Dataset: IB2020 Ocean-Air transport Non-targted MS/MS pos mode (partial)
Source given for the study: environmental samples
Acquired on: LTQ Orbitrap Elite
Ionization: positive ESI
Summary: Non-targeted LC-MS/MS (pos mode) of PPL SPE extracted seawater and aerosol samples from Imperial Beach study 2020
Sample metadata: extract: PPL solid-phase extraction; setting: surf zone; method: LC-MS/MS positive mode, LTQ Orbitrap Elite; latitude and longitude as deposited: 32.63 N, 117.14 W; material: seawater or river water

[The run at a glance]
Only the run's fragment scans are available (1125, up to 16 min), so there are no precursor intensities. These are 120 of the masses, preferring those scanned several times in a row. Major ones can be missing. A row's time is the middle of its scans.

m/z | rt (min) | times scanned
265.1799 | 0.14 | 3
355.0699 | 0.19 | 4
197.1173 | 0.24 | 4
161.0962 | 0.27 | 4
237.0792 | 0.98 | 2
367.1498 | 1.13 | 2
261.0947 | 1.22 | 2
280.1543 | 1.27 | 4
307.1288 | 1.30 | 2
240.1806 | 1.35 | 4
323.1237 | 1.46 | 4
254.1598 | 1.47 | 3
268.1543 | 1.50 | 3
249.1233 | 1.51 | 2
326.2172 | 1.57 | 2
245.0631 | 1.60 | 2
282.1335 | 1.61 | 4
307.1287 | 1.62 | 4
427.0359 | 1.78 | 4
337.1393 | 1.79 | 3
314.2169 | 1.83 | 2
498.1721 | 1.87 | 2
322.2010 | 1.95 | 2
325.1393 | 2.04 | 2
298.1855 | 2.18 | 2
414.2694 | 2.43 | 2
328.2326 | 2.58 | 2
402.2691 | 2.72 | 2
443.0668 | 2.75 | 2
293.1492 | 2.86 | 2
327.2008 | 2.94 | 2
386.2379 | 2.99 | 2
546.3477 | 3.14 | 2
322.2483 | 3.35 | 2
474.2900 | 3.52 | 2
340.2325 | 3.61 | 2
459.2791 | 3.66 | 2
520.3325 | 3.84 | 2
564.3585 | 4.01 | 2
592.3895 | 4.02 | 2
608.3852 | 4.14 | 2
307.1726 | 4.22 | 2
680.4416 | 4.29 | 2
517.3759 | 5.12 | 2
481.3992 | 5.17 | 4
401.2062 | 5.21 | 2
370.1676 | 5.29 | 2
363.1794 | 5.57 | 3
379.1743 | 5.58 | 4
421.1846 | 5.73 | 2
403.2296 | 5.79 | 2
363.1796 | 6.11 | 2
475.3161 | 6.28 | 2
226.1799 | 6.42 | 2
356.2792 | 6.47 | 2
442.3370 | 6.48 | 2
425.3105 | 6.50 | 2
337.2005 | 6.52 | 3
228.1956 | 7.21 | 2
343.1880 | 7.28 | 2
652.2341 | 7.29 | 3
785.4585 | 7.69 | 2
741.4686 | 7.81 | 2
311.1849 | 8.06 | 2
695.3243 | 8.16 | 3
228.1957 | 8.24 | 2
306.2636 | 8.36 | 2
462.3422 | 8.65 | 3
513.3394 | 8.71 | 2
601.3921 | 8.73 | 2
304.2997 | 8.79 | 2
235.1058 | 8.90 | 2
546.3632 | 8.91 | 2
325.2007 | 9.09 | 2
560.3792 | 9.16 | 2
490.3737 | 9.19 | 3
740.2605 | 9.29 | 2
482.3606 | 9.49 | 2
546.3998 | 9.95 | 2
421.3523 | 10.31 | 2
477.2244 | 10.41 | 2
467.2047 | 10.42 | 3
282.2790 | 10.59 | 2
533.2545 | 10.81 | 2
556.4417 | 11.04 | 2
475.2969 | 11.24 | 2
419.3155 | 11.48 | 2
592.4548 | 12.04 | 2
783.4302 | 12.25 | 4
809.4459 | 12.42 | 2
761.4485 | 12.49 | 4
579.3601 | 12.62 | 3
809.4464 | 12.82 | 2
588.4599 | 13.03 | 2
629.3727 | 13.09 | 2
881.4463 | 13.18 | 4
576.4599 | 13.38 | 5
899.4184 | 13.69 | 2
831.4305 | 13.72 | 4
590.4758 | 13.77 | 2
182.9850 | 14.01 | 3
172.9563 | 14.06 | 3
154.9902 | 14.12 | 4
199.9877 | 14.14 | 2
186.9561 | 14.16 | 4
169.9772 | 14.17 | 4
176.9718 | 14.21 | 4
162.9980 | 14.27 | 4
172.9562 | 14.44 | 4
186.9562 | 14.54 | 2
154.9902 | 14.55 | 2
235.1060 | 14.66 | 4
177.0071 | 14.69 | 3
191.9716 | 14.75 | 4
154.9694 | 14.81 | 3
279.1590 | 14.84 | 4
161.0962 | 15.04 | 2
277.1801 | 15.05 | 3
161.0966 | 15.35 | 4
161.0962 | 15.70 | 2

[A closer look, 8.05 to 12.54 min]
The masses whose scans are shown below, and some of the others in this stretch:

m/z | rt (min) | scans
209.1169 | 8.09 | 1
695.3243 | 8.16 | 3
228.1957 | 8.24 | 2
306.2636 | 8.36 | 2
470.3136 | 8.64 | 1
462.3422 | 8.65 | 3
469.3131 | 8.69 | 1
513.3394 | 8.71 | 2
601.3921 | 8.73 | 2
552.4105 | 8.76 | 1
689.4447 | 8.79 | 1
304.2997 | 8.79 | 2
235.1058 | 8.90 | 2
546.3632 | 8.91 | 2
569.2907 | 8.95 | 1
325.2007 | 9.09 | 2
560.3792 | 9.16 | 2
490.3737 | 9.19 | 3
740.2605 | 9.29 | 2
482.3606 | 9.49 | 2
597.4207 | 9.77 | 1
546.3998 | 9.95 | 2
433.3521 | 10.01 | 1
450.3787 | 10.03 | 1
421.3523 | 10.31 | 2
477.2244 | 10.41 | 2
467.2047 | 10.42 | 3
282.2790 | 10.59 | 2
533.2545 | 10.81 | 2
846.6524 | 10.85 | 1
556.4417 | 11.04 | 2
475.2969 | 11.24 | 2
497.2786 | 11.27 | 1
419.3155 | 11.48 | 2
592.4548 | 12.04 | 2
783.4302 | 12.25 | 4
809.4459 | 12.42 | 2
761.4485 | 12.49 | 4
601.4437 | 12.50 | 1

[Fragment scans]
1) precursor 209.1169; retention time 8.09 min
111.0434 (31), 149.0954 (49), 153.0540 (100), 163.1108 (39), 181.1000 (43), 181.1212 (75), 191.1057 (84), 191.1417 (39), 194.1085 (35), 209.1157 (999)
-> C12H17O3+; most likely C12H16O3 as [M+H]+. No structure assigned. Estimated probability 0.80.
Annotated peaks:
- 209.1157: precursor
- 191.1057: C12H15O2+ (H2O lost)
- 181.1212: C11H17O2+ (CO lost)
- 163.1108: C11H15O+ (CH2O2 lost)
- 153.0540: C8H9O3+ (C4H8 lost)
- 149.0954: C10H13O+ (C2H4O2 lost)
- 111.0434: C6H7O2+ (C6H10O lost)

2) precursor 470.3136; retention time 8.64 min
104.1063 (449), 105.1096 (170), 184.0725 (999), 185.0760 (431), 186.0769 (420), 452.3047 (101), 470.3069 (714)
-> Ion formula probably C22H47NO7P+. The selected precursor is its M+2 isotope peak. Estimated probability 0.59.

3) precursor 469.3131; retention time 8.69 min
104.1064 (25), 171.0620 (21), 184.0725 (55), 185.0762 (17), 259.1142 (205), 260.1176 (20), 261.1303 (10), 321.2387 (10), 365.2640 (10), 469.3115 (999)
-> Ion formula probably C22H47NO7P+. The selected precursor is its M+1 isotope peak.

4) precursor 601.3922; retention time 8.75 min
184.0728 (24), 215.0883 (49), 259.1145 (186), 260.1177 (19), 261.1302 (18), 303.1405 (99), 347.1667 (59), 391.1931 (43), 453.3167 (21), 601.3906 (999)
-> Unknown.

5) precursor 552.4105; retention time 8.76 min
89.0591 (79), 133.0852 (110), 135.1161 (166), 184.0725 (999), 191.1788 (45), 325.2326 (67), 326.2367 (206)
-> By mass alone: 135.1161 C10H15+, 133.0852 C6H13O3+, 89.0591 C4H9O2+.

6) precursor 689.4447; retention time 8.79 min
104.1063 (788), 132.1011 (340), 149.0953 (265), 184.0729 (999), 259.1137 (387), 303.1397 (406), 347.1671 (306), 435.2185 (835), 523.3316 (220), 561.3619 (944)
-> By mass alone: 149.0953 C10H13O+, 132.1011 C6H14NO2+, 104.1063 C5H14NO+. Possible markers: 104.1063 (choline).

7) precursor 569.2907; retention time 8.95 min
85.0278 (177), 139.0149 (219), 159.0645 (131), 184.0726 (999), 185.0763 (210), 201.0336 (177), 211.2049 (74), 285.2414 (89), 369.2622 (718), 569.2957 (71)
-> By mass alone: 159.0645 C7H11O4+, 85.0278 C4H5O2+.

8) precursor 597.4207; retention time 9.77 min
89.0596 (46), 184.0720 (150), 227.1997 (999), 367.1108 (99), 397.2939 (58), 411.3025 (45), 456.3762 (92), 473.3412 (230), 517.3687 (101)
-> C30H61O11+; most likely C30H60O11 as [M+H]+. No structure assigned. Estimated probability 0.75. Likely class: Fatty Acyls.
Annotated peaks:
- 227.1997: C14H27O2+
- 89.0596: C4H9O2+
Possible structures for C30H60O11 [M+H]+ (probability):
- CCCCCCCCCCCC(=O)OCCOCCOCCOCCOCCOCCOCCOCCOCCO: 0.38
- something else: 0.62

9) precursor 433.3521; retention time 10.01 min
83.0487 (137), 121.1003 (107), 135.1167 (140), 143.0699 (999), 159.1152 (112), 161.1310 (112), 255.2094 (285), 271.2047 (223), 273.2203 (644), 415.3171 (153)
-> By mass alone: 143.0699 C7H11O3+, 135.1167 C10H15+, 121.1003 C9H13+, 83.0487 C5H7O+. Tentative formulas, best first: C24H49O6+, score 0.40.

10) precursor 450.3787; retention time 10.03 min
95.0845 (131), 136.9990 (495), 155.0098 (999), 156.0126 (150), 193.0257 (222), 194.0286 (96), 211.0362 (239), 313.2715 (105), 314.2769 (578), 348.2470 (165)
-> Ion formula probably C24H52NO6+. Another ion of the same compound would help confirm this. Some main peaks are unassigned, so the spectrum may be mixed.

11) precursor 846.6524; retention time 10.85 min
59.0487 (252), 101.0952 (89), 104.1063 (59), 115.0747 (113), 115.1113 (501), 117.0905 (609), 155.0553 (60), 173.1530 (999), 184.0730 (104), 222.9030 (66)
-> C43H92NO14+; most likely C43H88O14 as [M+NH4]+. No structure assigned. Estimated probability 0.80. Likely class: Organooxygen compounds.
Annotated peaks:
- 173.1530: C10H21O2+
- 155.0553: C4H11O6+
- 117.0905: C6H13O2+
- 115.1113: C7H15O+
- 115.0747: C6H11O2+
- 101.0952: C6H13O+
- 59.0487: C3H7O+
Possible structures for C43H88O14 [M+NH4]+ (probability):
- CCCCOCC(C)OCC(C)OCC(C)OCC(C)OCC(C)OCC(C)OCC(C)OCC(C)OCC(C)OCC(C)OCC(C)OCC(C)OCC(C)O (in silico): 0.17
- CCCCOC(C)COC(C)COC(C)COC(C)COC(C)COC(C)COC(C)COC(C)COC(C)COC(C)COC(C)COC(C)COC(C)CO: 0.09
- something else: 0.74

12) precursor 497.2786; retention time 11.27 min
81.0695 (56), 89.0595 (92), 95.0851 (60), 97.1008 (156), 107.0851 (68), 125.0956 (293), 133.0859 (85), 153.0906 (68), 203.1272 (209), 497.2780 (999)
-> Ion formula probably C28H43NaO4P+. Estimated probability 0.83. Likely class: Organic phosphoric acids and derivatives. Another ion of the same compound would help confirm this.
Annotated peaks:
- 497.2780: precursor
- 125.0956: C8H13O+
- 107.0851: C8H11+
- 97.1008: C7H13+
- 95.0851: C7H11+
- 81.0695: C6H9+

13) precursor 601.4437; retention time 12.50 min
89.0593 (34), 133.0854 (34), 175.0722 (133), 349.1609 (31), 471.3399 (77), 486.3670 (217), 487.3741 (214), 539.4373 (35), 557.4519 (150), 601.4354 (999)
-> Neutral losses: CO2 to 557.4519. By mass alone: 133.0854 C6H13O3+, 89.0593 C4H9O2+. Possible markers: 133.0854 (polyethylene glycol unit), 89.0593 (polyethylene glycol unit).

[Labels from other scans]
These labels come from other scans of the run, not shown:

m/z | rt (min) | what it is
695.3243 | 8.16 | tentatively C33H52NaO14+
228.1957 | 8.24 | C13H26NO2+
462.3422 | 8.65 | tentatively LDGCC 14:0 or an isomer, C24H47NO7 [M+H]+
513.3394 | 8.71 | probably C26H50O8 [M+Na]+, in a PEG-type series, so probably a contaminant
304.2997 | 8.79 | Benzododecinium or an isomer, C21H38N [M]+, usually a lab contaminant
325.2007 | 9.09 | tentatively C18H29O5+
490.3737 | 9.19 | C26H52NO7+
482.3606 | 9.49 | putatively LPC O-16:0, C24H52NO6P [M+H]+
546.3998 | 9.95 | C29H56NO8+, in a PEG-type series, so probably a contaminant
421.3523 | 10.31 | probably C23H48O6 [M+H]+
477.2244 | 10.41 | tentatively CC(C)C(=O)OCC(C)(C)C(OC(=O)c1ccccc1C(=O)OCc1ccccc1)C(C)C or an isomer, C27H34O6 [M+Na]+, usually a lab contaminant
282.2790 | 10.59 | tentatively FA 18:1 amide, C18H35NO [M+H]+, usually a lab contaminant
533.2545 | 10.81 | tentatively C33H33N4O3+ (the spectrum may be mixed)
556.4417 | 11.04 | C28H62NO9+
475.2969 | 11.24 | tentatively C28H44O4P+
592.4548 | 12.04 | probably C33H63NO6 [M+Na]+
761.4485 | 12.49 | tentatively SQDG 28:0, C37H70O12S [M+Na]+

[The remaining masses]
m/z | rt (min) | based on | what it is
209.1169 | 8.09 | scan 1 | probably C12H16O3 [M+H]+
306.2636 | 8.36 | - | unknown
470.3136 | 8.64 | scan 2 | perhaps an isotope peak of C22H47NO7P+
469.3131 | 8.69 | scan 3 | perhaps an isotope peak of C22H47NO7P+, in a PEG-type series, so probably a contaminant
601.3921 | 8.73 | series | probably an ethoxylated polymer, one of a series with steps of C2H4O
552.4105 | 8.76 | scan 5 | unknown
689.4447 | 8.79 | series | probably an ethoxylated polymer, one of a series with steps of C2H4O
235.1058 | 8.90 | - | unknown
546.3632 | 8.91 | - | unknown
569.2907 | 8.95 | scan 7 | unknown
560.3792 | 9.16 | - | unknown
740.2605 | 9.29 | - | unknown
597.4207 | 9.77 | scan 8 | probably C30H60O11 [M+H]+
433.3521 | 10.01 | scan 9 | unknown
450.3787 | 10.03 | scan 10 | tentatively C24H52NO6+ (the spectrum may be mixed)
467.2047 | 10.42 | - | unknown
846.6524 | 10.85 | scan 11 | probably C43H88O14 [M+NH4]+
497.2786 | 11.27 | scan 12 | tentatively C28H43NaO4P+
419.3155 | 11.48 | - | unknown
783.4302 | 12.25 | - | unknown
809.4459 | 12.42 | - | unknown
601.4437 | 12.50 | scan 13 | unknown